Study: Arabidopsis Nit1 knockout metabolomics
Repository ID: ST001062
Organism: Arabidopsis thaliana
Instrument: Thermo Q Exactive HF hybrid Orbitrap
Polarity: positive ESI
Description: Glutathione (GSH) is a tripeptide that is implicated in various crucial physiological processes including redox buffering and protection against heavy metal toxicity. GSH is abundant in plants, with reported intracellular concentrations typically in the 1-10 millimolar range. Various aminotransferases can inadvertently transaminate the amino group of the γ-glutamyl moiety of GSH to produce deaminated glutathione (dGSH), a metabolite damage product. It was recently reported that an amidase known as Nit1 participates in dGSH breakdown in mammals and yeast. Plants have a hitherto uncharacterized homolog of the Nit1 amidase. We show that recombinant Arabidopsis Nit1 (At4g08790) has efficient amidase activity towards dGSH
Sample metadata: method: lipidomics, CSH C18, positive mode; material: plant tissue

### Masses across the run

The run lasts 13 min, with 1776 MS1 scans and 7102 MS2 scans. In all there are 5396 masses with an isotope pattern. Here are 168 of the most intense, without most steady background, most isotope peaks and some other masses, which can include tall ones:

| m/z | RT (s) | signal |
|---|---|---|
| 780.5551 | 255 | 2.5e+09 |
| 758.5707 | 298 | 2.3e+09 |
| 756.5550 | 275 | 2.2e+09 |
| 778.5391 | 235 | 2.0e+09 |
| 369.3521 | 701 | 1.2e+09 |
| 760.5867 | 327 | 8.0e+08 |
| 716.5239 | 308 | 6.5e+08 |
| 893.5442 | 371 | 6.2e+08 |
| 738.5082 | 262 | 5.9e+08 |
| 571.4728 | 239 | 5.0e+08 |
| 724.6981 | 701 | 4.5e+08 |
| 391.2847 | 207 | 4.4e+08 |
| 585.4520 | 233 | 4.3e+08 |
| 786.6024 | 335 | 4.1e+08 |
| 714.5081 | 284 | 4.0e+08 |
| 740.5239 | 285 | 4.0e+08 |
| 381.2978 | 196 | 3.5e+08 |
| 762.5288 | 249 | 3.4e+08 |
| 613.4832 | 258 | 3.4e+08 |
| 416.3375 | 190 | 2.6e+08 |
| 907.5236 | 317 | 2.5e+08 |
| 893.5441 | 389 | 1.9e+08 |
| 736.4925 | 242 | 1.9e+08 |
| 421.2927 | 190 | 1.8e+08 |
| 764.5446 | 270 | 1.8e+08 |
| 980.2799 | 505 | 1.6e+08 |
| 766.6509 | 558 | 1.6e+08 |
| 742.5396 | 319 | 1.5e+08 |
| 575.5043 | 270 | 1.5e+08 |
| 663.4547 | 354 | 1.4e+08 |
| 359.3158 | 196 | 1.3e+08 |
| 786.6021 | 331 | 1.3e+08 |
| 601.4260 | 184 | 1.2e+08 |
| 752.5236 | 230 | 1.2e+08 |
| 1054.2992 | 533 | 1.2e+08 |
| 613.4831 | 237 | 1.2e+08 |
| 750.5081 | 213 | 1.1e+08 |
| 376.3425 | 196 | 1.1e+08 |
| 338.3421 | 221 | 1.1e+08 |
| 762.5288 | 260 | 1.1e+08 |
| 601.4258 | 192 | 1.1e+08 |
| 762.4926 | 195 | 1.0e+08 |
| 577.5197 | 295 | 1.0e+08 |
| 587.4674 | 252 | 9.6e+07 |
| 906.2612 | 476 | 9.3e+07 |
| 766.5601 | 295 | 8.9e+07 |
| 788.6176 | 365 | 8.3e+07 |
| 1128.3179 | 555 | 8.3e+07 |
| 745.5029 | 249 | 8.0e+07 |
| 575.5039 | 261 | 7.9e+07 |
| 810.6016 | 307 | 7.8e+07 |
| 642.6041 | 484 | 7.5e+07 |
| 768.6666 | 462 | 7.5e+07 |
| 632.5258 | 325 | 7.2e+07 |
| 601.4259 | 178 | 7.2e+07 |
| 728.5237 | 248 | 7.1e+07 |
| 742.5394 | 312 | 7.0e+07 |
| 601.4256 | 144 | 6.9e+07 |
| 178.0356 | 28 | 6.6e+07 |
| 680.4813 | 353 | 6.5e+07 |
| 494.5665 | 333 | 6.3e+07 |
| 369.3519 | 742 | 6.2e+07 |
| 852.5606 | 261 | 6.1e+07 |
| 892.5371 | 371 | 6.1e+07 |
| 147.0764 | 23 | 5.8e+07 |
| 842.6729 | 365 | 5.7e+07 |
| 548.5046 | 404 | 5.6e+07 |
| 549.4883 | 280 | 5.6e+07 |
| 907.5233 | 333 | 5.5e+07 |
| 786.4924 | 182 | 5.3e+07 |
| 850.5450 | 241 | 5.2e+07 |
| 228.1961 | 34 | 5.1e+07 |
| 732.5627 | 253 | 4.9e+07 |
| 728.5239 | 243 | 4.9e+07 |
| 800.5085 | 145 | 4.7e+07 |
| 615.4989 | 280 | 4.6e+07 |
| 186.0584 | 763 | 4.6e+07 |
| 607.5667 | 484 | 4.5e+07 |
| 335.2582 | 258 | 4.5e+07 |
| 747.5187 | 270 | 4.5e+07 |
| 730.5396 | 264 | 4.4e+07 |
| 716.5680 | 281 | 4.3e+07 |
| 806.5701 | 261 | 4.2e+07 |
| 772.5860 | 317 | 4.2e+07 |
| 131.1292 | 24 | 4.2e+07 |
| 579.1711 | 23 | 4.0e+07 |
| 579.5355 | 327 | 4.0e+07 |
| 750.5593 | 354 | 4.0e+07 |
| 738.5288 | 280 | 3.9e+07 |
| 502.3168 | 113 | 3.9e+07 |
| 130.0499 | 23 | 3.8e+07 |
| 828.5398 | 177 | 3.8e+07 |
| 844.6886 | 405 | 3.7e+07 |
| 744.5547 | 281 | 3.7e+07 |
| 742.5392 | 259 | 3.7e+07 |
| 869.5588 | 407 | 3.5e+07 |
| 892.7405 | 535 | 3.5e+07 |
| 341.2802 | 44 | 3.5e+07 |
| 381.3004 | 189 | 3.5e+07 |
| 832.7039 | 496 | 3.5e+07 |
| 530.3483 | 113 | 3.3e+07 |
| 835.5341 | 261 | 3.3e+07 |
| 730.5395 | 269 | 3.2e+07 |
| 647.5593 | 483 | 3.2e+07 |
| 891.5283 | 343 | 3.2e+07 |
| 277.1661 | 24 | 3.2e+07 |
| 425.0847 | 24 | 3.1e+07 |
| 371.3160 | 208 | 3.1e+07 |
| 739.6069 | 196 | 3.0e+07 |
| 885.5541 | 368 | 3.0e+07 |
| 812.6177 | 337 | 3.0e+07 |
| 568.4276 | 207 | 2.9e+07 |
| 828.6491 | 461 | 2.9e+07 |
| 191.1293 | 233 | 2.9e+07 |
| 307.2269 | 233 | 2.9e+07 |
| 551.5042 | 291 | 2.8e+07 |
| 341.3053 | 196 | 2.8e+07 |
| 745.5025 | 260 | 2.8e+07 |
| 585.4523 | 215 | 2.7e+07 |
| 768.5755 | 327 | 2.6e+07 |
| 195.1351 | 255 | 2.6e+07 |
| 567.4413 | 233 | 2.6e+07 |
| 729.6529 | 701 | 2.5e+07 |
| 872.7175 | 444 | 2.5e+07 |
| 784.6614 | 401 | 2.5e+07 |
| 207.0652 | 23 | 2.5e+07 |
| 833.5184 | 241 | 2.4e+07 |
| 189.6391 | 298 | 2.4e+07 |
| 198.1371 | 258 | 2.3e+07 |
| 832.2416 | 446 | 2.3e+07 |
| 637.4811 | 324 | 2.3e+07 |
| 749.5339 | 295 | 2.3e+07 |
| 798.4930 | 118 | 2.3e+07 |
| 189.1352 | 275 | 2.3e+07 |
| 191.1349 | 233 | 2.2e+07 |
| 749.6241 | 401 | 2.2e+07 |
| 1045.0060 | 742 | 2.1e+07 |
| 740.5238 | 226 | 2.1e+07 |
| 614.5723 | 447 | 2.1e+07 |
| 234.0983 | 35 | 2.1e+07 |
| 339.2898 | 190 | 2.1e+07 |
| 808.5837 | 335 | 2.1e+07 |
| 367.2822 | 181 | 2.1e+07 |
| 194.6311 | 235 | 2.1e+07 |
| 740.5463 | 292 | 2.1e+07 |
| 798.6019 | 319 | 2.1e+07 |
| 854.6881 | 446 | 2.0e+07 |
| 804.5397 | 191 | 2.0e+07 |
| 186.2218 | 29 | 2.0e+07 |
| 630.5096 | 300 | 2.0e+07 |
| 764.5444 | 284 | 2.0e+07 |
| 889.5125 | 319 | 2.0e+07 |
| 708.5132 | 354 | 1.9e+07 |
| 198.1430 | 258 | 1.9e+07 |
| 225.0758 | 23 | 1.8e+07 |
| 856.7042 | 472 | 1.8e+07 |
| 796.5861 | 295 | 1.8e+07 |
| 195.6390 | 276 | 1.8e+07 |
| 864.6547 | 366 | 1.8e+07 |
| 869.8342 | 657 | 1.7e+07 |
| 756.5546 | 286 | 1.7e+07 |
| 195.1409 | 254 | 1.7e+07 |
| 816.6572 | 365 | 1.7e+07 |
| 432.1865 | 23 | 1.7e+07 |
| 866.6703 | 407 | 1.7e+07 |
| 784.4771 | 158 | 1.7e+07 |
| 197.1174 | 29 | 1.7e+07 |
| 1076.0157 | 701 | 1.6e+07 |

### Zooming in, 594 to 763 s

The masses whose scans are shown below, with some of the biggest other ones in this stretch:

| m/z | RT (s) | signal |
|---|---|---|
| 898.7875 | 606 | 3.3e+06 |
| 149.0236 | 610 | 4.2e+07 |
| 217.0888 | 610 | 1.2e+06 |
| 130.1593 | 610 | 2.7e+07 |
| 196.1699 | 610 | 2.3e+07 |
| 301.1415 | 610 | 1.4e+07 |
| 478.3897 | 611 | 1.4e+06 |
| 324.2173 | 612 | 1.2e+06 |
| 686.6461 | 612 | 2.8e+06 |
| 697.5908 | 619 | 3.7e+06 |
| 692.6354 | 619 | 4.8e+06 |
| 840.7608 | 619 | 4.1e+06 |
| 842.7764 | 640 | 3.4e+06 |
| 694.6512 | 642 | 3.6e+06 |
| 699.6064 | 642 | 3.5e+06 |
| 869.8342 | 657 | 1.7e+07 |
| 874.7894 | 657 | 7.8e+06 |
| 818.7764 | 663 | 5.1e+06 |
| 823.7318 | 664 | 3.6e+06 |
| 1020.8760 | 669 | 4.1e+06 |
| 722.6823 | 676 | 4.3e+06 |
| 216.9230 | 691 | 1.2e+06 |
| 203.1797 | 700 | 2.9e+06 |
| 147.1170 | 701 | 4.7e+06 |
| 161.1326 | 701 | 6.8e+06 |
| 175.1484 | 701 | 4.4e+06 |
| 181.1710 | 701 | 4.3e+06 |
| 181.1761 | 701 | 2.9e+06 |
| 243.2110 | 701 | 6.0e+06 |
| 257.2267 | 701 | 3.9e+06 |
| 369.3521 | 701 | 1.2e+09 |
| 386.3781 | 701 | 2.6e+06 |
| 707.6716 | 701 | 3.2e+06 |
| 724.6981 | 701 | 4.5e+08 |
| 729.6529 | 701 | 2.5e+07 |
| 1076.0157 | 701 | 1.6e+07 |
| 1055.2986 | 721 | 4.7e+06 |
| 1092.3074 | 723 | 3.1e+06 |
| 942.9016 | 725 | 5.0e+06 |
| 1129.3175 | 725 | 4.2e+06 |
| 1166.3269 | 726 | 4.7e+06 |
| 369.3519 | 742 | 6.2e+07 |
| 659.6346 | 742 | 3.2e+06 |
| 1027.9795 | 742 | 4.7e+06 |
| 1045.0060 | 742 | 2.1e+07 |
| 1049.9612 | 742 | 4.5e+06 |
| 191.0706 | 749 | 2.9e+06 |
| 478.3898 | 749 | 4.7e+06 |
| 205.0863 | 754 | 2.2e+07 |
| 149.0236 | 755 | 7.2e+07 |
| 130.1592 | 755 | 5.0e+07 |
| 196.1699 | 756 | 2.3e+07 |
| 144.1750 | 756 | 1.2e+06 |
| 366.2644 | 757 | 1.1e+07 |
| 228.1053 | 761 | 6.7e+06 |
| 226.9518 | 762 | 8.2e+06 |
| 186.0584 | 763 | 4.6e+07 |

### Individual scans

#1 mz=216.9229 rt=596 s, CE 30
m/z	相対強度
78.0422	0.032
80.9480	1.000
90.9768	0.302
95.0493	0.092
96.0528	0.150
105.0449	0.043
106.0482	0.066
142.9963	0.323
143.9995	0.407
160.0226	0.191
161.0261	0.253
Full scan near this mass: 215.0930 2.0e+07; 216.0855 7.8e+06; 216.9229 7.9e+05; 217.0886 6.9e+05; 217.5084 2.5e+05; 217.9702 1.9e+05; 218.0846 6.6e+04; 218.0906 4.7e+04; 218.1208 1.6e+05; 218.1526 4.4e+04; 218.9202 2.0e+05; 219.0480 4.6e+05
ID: Probably not a sample metabolite as such: salt cluster ion, C2O2ClF3Na3+. Estimated probability 0.97.

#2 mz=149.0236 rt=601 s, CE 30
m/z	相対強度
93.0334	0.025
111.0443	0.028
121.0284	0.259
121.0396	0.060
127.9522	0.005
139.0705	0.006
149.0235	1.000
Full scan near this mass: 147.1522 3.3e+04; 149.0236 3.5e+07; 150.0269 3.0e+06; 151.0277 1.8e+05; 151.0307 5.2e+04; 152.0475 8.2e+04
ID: Ion formula C8H5O3+; adduct and structure open. Estimated probability 1.00.
Annotated peaks: 93.0334 C6H5O+ (loss of C2O2); 121.0284 C7H5O2+ (loss of CO); 149.0235 C8H5O3+ precursor

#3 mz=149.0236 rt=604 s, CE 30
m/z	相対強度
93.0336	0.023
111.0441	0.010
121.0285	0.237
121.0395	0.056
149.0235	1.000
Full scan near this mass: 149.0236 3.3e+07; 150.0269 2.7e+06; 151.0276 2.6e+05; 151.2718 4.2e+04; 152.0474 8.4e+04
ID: Ion formula C8H5O3+; adduct and structure open. Estimated probability 1.00.
Annotated peaks: 93.0336 C6H5O+ (loss of C2O2); 121.0285 C7H5O2+ (loss of CO); 149.0235 C8H5O3+ precursor

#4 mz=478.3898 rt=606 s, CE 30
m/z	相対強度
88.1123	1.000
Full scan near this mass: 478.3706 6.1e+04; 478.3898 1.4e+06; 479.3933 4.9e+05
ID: Best ion formula, uncertain: C29H52NO4+. Estimated probability 0.83. Class: Steroids and steroid derivatives.
Annotated peaks: 88.1123 C5H14N+

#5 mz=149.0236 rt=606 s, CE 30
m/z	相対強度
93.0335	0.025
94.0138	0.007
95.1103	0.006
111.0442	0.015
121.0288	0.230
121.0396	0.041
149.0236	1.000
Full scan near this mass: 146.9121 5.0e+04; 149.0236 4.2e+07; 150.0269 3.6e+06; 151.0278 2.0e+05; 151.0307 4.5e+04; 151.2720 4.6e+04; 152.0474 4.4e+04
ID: Ion formula C8H5O3+; adduct and structure open. Estimated probability 1.00.
Annotated peaks: 93.0335 C6H5O+ (loss of C2O2); 121.0288 C7H5O2+ (loss of CO); 149.0236 C8H5O3+ precursor

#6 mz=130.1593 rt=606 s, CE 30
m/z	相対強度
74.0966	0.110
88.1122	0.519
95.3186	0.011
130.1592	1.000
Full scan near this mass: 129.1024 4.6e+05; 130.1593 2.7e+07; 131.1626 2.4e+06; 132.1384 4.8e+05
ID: Ion formula C8H20N+; adduct and structure open. Estimated probability 1.00. Class: Organonitrogen compounds.
Annotated peaks: 74.0966 C4H12N+ (loss of C4H8); 88.1122 C5H14N+ (loss of C3H6); 130.1592 C8H20N+ precursor

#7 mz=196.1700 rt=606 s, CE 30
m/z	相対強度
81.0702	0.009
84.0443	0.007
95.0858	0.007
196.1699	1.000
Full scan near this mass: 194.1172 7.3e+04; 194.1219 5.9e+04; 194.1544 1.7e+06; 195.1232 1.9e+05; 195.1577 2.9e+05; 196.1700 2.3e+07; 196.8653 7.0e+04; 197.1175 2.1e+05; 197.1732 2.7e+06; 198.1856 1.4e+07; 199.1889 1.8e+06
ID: Ion formula C12H22NO+; adduct and structure open. Estimated probability 1.00.
Annotated peaks: 81.0702 C6H9+ (loss of C6H13NO); 84.0443 C4H6NO+ (loss of C8H16); 95.0858 C7H11+ (loss of C5H11NO); 196.1699 C12H22NO+ precursor

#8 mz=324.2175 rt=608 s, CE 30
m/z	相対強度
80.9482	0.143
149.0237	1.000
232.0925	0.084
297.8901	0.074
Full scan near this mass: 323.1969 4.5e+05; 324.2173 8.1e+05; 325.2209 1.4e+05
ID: Ion formula C18H30NO4+; adduct and structure open. Estimated probability 0.92. Class: Benzene and substituted derivatives.
Annotated peaks: 149.0237 C8H5O3+
Chance of each structure for C18H26O4 [M+NH4]+: 10% Dipentyl phthalate, CCCCCOC(=O)c1ccccc1C(=O)OCCCCC; 90% none of these

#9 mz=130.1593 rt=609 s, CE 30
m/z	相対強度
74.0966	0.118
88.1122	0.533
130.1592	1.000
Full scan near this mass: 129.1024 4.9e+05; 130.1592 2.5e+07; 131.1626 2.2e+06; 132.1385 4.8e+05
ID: Ion formula C8H20N+; adduct and structure open. Estimated probability 1.00. Class: Organonitrogen compounds.
Annotated peaks: 74.0966 C4H12N+ (loss of C4H8); 88.1122 C5H14N+ (loss of C3H6); 130.1592 C8H20N+ precursor

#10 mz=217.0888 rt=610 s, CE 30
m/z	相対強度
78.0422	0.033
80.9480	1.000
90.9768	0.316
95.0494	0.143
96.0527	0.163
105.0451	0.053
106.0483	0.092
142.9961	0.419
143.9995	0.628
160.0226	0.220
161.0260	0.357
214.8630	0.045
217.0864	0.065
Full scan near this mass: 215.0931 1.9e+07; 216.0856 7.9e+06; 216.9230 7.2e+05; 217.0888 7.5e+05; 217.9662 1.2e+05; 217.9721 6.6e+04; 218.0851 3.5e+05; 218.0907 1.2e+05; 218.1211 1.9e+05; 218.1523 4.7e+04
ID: Precursor loses C4H8 to 161.0260. Low-mass fragments fit 95.0494 C6H7O+. The spectrum may be mixed.

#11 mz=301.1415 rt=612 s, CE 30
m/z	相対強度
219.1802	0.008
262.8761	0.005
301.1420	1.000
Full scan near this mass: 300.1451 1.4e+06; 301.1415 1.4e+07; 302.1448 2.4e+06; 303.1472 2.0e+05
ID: Best ion formula, uncertain: C16H22NaO4+. A better scan would help confirm this.

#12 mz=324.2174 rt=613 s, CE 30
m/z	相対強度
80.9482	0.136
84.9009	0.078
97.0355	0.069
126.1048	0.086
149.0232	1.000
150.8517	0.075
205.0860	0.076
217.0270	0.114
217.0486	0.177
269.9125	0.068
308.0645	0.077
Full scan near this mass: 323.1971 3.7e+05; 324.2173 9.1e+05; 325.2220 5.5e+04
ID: C18H30NO4+; most likely C18H26O4 as [M+NH4]+. No structure assigned. Estimated probability 0.90. Class: Benzene and substituted derivatives. A better scan would help confirm this.
Annotated peaks: 149.0232 C8H5O3+
Chance of each structure for C18H26O4 [M+NH4]+: 10% 1-O-butyl 2-O-hexyl benzene-1,2-dicarboxylate, CCCCCCOC(=O)c1ccccc1C(=O)OCCCC; 90% none of these

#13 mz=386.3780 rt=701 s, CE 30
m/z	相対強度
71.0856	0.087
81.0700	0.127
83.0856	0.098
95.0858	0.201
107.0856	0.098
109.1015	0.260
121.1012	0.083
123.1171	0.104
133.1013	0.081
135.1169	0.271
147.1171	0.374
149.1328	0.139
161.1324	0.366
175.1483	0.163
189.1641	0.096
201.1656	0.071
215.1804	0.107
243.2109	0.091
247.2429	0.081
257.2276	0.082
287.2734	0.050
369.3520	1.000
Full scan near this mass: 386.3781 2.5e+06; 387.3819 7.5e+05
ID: Ion formula C27H48N+; adduct and structure open. Estimated probability 1.00.
Annotated peaks: 71.0856 C5H11+; 81.0700 C6H9+; 83.0856 C6H11+; 95.0858 C7H11+; 107.0856 C8H11+; 109.1015 C8H13+; 121.1012 C9H13+; 123.1171 C9H15+; 133.1013 C10H13+; 135.1169 C10H15+; 147.1171 C11H15+; 149.1328 C11H17+; 161.1324 C12H17+; 175.1483 C13H19+; 189.1641 C14H21+ (loss of C13H27N); 215.1804 C16H23+ (loss of C11H25N); 243.2109 C18H27+ (loss of C9H21N); 247.2429 C18H31+ (loss of C9H17N); 257.2276 C19H29+ (loss of C8H19N); 287.2734 C21H35+ (loss of C6H13N); 369.3520 C27H45+ (loss of NH3)

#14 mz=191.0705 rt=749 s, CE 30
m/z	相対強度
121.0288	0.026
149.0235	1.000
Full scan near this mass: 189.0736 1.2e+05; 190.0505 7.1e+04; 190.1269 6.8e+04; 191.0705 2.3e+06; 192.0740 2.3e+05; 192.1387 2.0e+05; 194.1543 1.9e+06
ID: Ion formula C11H11O3+; adduct and structure open. Estimated probability 0.99.
Annotated peaks: 149.0235 C8H5O3+ (loss of C3H6)
Chance of each structure for C11H12O4 [M+H-H2O]+: 40% 2-propoxycarbonylbenzoic acid, CCCOC(=O)c1ccccc1C(=O)O; 60% none of these

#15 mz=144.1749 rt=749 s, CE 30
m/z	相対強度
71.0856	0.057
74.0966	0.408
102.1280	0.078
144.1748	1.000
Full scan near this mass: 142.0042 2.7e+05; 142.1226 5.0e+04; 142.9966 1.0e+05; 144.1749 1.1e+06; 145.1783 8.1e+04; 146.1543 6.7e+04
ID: C9H22N+; most likely C9H21N as [M+H]+. No structure assigned. Estimated probability 0.98. Class: Organonitrogen compounds.
Annotated peaks: 71.0856 C5H11+ (loss of C4H11N); 74.0966 C4H12N+ (loss of C5H10); 102.1280 C6H16N+ (loss of C3H6); 144.1748 C9H22N+ precursor

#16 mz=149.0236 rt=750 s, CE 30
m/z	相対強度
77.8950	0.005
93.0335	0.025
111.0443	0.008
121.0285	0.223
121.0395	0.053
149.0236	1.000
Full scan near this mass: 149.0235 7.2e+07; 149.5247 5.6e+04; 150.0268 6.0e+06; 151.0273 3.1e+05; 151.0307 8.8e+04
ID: Ion formula C8H5O3+; adduct and structure open. Estimated probability 1.00.
Annotated peaks: 93.0335 C6H5O+ (loss of C2O2); 121.0285 C7H5O2+ (loss of CO); 149.0236 C8H5O3+ precursor

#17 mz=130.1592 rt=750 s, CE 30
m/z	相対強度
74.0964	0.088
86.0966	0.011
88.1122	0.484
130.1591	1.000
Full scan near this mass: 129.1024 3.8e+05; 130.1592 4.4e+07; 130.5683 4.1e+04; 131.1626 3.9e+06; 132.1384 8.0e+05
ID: Ion formula C8H20N+; adduct and structure open. Estimated probability 1.00. Class: Organonitrogen compounds.
Annotated peaks: 74.0964 C4H12N+ (loss of C4H8); 88.1122 C5H14N+ (loss of C3H6); 130.1591 C8H20N+ precursor

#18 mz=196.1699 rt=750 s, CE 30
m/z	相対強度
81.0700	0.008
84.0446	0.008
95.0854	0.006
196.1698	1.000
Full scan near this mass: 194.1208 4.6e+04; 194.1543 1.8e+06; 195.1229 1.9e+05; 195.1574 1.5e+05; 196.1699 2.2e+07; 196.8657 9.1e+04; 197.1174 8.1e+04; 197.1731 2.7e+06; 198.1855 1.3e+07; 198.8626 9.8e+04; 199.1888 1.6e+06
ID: Ion formula C12H22NO+; adduct and structure open. Estimated probability 1.00.
Annotated peaks: 81.0700 C6H9+ (loss of C6H13NO); 84.0446 C4H6NO+ (loss of C8H16); 95.0854 C7H11+ (loss of C5H11NO); 196.1698 C12H22NO+ precursor

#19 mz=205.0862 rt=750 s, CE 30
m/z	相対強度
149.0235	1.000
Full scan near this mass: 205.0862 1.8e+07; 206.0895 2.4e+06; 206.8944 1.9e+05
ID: Ion formula C12H13O3+; adduct and structure open. Estimated probability 0.97.
Annotated peaks: 149.0235 C8H5O3+ (loss of C4H8)
Chance of each structure: 6% 4-acetyl-2-prop-2-enoxybenzaldehyde, C=CCOc1cc(C(C)=O)ccc1C=O as [M+H]+; 4% Monobutyl phthalate, CCCCOC(=O)c1ccccc1C(=O)O as [M+H-H2O]+; 90% none of these

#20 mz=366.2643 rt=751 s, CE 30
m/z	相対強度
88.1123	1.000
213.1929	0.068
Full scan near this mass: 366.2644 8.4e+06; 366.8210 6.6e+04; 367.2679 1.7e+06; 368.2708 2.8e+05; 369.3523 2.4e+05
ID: Ion formula C21H36NO4+; adduct and structure open. Estimated probability 0.94.
Annotated peaks: 88.1123 C5H14N+

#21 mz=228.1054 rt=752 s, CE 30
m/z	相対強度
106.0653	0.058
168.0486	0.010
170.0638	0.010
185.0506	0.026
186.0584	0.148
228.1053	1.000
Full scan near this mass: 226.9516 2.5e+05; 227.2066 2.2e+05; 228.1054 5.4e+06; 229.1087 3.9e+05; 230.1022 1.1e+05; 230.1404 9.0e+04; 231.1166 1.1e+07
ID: Formula C11H17NO2S ([M+H]+), rings plus double bonds: 4. No structure assigned.
Annotated peaks: 106.0653 C7H8N+ (loss of C4H10O2S); 168.0486 C8H10NOS+ (loss of C3H8O); 170.0638 C8H12NOS+ (loss of C3H6O); 185.0506 C8H11NO2S+•; 186.0584 C8H12NO2S+ (loss of C3H6); 228.1053 C11H18NO2S+ precursor

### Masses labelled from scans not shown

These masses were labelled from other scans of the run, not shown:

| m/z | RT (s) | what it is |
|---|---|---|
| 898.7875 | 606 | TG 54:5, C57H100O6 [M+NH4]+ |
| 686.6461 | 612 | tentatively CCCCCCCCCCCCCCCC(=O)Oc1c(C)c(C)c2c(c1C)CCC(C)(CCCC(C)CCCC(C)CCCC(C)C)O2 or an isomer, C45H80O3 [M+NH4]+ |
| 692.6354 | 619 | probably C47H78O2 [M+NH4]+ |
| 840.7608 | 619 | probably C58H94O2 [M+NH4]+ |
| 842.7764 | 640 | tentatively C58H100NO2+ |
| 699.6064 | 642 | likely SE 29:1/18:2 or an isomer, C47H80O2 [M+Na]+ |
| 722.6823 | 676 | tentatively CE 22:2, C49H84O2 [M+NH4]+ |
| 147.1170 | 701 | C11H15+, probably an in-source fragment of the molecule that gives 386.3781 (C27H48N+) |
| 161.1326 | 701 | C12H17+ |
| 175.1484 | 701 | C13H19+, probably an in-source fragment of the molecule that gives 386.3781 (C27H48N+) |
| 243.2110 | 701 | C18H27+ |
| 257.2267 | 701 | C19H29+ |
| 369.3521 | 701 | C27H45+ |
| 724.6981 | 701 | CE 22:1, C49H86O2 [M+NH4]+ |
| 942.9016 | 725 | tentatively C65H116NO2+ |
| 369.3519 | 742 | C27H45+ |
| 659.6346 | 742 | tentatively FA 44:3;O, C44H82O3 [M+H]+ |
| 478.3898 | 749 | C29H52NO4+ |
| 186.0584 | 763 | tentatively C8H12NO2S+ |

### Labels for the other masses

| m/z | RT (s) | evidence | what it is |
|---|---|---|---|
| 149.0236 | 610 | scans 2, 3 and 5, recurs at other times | C8H5O3+ (perhaps background, or a peak's tail) |
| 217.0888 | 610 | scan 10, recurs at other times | not assigned (perhaps background, or a peak's tail) |
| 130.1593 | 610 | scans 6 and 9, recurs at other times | C8H20N+ (perhaps background, or a peak's tail) |
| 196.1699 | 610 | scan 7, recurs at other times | C12H22NO+ (perhaps background, or a peak's tail) |
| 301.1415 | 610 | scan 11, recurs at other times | tentatively C16H22NaO4+ (perhaps background, or a peak's tail) |
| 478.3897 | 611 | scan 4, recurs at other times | tentatively C29H52NO4+ (perhaps background, or a peak's tail) |
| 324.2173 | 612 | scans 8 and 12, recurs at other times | probably C18H26O4 [M+NH4]+ (perhaps background, or a peak's tail) |
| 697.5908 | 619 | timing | probably [M+Na]+ of the molecule that gives 692.6354 (C47H78O2) |
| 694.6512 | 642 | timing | probably [M+NH4]+ of the molecule that gives 699.6064 (likely SE 29:1/18:2 or an isomer) |
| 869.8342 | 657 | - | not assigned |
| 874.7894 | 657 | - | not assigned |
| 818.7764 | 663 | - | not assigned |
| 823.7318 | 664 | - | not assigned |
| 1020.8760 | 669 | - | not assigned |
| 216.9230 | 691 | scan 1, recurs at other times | probably a salt cluster ion (perhaps background, or a peak's tail) |
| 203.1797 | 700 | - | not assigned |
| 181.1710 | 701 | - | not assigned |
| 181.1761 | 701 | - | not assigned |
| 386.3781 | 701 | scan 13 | C27H48N+ |
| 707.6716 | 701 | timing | probably [M+H]+ of the molecule that gives 724.6981 (CE 22:1) |
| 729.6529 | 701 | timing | probably [M+Na]+ of the molecule that gives 724.6981 (CE 22:1) |
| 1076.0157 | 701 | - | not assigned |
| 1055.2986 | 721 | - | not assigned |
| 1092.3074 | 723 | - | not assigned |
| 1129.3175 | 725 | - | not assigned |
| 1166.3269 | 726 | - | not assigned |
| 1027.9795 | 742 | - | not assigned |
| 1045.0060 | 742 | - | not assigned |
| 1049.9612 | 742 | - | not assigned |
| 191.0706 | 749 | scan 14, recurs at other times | C11H11O3+ (perhaps background, or a peak's tail) |
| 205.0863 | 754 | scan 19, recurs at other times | C12H13O3+ (perhaps background, or a peak's tail) |
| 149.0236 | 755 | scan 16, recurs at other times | C8H5O3+ (perhaps background, or a peak's tail) |
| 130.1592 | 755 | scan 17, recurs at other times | C8H20N+ (perhaps background, or a peak's tail) |
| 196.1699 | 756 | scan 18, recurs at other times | C12H22NO+ (perhaps background, or a peak's tail) |
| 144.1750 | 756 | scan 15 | probably C9H21N [M+H]+ |
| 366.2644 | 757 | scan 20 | C21H36NO4+ |
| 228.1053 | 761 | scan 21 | probably C11H17NO2S [M+H]+ |
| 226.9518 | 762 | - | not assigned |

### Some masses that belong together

- At 619 s, 2 masses probably come from one molecule, C47H78O2: 692.6354 [M+NH4]+ and 697.5908 [M+Na]+.
- At 642 s, 2 masses probably come from one molecule, likely SE 29:1/18:2 or an isomer (C47H80O2): 699.6064 [M+Na]+ and 694.6512 [M+NH4]+.
- At 701 s, 3 masses probably come from one molecule, CE 22:1 (C49H86O2): 724.6981 [M+NH4]+, 707.6716 [M+H]+ and 729.6529 [M+Na]+.